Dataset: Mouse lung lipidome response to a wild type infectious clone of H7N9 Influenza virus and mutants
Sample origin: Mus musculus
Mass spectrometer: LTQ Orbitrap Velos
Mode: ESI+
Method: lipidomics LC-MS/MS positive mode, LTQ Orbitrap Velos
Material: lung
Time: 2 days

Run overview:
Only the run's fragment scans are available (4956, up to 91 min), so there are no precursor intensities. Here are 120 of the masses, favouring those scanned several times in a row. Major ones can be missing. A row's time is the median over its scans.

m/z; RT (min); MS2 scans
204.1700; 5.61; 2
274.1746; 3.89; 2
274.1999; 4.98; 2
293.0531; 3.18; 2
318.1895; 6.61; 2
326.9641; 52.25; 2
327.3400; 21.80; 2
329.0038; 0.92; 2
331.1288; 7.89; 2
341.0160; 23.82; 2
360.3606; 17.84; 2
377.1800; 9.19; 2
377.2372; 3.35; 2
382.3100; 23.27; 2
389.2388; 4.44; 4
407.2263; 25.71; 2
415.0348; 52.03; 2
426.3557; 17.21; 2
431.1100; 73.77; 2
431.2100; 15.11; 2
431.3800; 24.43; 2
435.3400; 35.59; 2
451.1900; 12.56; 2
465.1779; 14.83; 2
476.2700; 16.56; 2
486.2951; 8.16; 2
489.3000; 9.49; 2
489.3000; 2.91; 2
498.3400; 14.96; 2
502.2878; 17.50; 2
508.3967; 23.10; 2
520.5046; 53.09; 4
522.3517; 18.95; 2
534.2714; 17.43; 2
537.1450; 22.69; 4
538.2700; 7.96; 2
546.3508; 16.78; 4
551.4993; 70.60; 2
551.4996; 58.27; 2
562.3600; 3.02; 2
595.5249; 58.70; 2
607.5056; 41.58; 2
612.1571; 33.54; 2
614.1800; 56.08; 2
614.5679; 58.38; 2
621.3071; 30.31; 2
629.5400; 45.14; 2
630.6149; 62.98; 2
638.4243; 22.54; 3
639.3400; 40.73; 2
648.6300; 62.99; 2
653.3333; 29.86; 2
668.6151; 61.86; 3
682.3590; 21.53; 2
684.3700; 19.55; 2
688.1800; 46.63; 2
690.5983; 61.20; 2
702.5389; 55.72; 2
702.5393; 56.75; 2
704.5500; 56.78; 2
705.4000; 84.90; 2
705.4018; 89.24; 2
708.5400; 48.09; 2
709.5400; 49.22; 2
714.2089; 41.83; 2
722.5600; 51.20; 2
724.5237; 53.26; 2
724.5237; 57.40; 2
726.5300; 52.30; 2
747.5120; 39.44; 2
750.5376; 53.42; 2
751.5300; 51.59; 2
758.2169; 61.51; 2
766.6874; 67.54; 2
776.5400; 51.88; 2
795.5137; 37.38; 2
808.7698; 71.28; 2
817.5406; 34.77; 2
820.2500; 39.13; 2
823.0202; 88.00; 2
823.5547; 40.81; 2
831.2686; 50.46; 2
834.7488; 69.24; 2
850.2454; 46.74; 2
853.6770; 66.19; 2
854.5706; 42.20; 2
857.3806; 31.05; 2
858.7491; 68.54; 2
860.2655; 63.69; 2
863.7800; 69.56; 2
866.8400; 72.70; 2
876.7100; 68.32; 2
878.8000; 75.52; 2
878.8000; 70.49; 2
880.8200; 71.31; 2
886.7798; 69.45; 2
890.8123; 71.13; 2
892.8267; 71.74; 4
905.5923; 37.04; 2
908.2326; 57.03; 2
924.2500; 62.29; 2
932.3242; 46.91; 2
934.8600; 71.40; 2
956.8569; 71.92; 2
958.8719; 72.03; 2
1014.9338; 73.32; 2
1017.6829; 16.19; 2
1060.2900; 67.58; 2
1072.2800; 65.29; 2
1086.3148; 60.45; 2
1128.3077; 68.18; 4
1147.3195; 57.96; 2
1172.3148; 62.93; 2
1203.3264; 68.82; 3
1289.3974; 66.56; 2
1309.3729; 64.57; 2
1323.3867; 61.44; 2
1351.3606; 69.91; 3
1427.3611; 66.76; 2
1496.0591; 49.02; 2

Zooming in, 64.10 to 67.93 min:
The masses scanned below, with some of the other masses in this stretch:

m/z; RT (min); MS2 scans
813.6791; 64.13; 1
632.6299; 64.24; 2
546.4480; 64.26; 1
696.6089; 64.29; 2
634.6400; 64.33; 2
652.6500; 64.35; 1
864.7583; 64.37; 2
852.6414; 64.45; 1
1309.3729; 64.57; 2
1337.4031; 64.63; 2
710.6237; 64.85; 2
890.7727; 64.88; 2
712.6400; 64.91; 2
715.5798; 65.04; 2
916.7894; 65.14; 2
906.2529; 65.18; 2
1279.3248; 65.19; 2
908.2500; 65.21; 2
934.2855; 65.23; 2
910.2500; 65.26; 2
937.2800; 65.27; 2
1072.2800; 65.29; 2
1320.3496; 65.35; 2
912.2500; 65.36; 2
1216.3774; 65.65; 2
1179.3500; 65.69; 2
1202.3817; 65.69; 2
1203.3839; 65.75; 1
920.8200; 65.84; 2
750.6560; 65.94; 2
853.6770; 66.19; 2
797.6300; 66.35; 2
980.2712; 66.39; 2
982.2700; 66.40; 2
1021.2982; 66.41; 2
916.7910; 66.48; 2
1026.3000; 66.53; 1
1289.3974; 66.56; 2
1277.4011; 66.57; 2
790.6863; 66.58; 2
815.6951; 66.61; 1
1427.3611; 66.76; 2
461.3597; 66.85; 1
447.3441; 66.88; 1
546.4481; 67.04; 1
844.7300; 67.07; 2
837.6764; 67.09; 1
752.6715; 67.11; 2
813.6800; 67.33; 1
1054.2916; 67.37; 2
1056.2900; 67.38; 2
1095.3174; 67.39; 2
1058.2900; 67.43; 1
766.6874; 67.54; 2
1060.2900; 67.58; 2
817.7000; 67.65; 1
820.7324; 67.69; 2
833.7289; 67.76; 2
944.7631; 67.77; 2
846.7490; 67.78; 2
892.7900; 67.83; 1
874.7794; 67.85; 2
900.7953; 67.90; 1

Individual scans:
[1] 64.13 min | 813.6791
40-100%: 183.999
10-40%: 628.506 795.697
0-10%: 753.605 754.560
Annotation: Ion formula probably C47H94N2O6P+. A better scan would help confirm this. Confidence 0.71.
Fragment ions: 628.506 = C36H71NO5P+ | 183.999 = C3H7NO6P+

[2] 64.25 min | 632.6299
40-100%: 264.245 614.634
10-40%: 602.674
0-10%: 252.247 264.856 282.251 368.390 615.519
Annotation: Composition C42H82NO2+; not identified further. A better scan would help confirm this. Some main peaks are unassigned, so the spectrum may be mixed.

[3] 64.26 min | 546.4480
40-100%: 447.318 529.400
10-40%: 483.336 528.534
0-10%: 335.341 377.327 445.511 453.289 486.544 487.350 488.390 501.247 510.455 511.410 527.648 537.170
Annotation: Ion formula probably C34H60NO4+. A better scan would help confirm this. Some main peaks are unassigned, so the spectrum may be mixed.

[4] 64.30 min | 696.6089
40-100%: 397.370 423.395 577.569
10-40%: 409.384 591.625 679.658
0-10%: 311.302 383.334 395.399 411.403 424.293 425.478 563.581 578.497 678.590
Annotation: Composition C42H82NO6+; not identified further. A better scan would help confirm this.

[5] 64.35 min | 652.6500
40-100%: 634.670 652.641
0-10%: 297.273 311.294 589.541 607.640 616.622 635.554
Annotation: Likely inorganic or metal-containing ion. Confidence 0.80.

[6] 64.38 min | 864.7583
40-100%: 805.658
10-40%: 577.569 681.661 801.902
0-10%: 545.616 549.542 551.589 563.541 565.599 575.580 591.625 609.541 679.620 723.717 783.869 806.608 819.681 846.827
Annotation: Ion formula probably C53H102NO7+. This ion alone may not settle the call. Some main peaks are unassigned, so the spectrum may be mixed.

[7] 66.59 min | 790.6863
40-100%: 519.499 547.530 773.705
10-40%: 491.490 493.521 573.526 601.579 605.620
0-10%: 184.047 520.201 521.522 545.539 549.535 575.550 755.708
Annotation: Composition C49H92NO6+; not identified further. Confidence 0.98. Likely class: Glycerolipids. A better scan would help confirm this.
Fragment ions: 605.620 = C41H81O2+ | 601.579 = C40H75NO2+•

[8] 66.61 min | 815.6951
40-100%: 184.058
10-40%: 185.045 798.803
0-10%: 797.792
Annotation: Ion formula probably C47H96N2O6P+. Some main peaks are unassigned, so the spectrum may be mixed.

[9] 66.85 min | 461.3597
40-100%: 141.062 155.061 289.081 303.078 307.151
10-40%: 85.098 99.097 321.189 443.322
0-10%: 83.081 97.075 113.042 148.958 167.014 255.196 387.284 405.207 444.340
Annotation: Composition C29H49O4+; not identified further. A better scan would help confirm this. Some main peaks are unassigned, so the spectrum may be mixed.

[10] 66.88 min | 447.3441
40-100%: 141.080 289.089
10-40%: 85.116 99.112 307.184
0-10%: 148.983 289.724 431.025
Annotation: Ion formula probably C28H47O4+. A better scan would help confirm this. Some main peaks are unassigned, so the spectrum may be mixed.

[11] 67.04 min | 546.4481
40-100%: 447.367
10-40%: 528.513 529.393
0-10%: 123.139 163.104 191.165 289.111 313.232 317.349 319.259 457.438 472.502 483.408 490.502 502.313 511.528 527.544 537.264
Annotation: Ion formula probably C34H60NO4+. Confidence 0.76.
Fragment ions: 447.367 = C28H49NO3+•

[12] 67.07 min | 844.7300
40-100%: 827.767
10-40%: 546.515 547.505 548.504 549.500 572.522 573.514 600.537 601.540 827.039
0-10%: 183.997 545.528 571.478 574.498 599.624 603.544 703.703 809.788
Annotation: Ion formula probably C53H98NO6+. A better scan would help confirm this. Some main peaks are unassigned, so the spectrum may be mixed.

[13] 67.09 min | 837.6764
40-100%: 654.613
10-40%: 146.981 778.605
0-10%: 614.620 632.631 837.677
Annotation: Likely the lipid SM 42:1;O2 (C47H95N2O6P, [M+Na]+). Confidence 0.83.
Fragment ions: 837.677 = C47H95N2NaO6P+ (precursor) | 778.605 = C44H86NNaO6P+ loss of C3H9N | 146.981 = C2H5NaO4P+

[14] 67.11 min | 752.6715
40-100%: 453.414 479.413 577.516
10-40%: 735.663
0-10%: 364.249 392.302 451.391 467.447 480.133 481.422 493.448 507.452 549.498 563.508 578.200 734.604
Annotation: Composition C46H90NO6+; not identified further. Confidence 1.00. Likely class: Glycerolipids.
Fragment ions: 577.516 = C37H69O4+ | 481.422 = C30H57O4+

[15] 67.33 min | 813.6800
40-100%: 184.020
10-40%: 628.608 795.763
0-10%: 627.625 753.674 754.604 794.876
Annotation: Ion formula probably C47H94N2O6P+. A better scan would help confirm this.

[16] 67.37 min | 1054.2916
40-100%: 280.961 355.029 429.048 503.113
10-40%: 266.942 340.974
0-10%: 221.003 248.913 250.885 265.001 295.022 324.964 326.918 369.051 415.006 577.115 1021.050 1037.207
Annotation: Likely siloxane background ion. A better scan would help confirm this. Confidence 0.93.

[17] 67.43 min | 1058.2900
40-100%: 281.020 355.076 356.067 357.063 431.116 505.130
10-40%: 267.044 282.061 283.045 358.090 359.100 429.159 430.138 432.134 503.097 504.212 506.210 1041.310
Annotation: Likely siloxane background ion. A better scan would help confirm this. Confidence 0.93.

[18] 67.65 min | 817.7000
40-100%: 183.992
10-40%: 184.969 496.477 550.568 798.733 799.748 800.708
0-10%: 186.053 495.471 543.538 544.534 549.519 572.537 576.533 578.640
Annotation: Ion formula probably C47H96N2O6P+. What was isolated is the M+2 isotope of that ion. Confidence 0.52.

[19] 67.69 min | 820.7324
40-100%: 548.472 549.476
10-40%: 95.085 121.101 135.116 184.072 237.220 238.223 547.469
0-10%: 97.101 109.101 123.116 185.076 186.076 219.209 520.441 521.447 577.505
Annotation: Ion formula probably C51H98NO6+. A better scan would help confirm this.

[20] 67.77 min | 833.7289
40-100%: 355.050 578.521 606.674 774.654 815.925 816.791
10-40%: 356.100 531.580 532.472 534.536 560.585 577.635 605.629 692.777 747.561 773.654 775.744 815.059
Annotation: Ion formula probably C51H97N2O6+. This ion alone may not settle the call.

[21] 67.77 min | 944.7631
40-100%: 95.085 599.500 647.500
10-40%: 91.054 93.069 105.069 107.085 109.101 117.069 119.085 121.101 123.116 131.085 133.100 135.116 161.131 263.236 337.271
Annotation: Composition C61H102NO6+; not identified further. Confidence 1.00. Likely class: Glycerolipids.
Fragment ions: 647.500 = C43H67O4+ | 599.500 = C39H67O4+ | 337.271 = C21H37O3+ | 263.236 = C18H31O+ | 161.131 = C12H17+ | 135.116 = C10H15+ | 133.100 = C10H13+ | 131.085 = C10H11+ | 123.116 = C9H15+ | 121.101 = C9H13+ | 119.085 = C9H11+ | 117.069 = C9H9+ | 109.101 = C8H13+ | 107.085 = C8H11+ | 105.069 = C8H9+ | 95.085 = C7H11+ | 93.069 = C7H9+ | 91.054 = C7H7+

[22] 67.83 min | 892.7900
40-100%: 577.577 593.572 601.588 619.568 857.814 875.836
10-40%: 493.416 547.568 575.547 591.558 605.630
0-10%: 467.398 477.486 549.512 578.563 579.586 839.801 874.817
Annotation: Ion formula probably C55H106NO7+. This spectrum alone may not be enough to confirm it.

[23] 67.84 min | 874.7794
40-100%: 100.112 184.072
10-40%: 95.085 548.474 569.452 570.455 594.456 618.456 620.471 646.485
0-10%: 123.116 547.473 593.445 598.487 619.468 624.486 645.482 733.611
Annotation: Low-mass fragments fit 123.116 C9H15+, 100.112 C6H14N+, 95.085 C7H11+.

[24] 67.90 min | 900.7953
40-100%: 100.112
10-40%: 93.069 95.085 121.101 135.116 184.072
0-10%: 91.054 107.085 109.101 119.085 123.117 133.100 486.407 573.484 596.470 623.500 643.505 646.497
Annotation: Composition C57H106NO6+; not identified further. Confidence 0.99. Likely class: Glycerolipids.
Fragment ions: 573.484 = C37H65O4+ | 486.407 = C35H52N+ | 135.116 = C10H15+ | 133.100 = C10H13+ | 123.117 = C9H15+ | 121.101 = C9H13+ | 119.085 = C9H11+ | 109.101 = C8H13+ | 107.085 = C8H11+ | 95.085 = C7H11+ | 93.069 = C7H9+ | 91.054 = C7H7+

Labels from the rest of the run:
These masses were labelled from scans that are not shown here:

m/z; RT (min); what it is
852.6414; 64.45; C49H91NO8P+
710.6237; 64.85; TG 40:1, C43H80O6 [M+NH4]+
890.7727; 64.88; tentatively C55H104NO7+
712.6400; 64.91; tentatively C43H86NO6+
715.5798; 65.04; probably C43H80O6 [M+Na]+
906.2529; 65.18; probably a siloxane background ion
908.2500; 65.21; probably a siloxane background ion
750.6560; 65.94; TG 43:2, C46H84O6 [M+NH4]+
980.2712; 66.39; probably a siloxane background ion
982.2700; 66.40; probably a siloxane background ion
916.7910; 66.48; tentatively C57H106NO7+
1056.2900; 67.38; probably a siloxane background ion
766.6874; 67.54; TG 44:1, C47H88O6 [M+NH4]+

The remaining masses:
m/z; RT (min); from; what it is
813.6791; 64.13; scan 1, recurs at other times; tentatively C47H94N2O6P+ (perhaps background, or a peak's tail)
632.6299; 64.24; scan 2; probably C42H82NO2+ (the spectrum may be mixed)
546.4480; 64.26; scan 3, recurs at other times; tentatively C34H60NO4+ (the spectrum may be mixed) (perhaps background, or a peak's tail)
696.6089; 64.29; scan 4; probably C42H82NO6+
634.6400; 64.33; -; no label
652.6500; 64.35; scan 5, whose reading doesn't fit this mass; no label
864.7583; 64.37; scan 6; tentatively C53H102NO7+ (the spectrum may be mixed)
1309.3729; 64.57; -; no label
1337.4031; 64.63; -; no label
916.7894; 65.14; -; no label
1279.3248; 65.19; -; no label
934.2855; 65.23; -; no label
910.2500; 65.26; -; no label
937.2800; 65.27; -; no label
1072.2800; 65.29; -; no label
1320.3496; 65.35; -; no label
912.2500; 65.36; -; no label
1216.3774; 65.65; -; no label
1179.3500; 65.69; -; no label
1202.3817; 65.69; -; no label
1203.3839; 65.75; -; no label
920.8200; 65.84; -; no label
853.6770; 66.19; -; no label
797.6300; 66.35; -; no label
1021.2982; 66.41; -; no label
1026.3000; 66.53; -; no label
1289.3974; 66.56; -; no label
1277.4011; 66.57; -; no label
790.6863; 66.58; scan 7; probably C49H92NO6+
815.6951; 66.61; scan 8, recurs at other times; tentatively C47H96N2O6P+ (the spectrum may be mixed) (perhaps background, or a peak's tail)
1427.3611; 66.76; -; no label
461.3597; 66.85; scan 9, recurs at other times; probably C29H49O4+ (the spectrum may be mixed) (perhaps background, or a peak's tail)
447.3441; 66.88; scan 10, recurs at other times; tentatively C28H47O4+ (the spectrum may be mixed) (perhaps background, or a peak's tail)
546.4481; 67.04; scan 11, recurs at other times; tentatively C34H60NO4+ (perhaps background, or a peak's tail)
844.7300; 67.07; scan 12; tentatively C53H98NO6+ (the spectrum may be mixed)
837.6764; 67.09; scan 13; likely SM 42:1;O2, C47H95N2O6P [M+Na]+
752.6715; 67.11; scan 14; C46H90NO6+
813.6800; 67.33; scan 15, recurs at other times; tentatively C47H94N2O6P+ (perhaps background, or a peak's tail)
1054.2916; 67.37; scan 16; probably a siloxane background ion
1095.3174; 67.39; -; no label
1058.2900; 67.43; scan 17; probably a siloxane background ion
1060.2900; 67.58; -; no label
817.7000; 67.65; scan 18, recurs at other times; perhaps an isotope peak of C47H96N2O6P+ (perhaps background, or a peak's tail)
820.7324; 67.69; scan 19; tentatively C51H98NO6+
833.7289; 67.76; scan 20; tentatively C51H97N2O6+
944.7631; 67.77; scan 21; C61H102NO6+
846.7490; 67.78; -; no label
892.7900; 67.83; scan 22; tentatively C55H106NO7+
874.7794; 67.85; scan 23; no label
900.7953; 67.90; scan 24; C57H106NO6+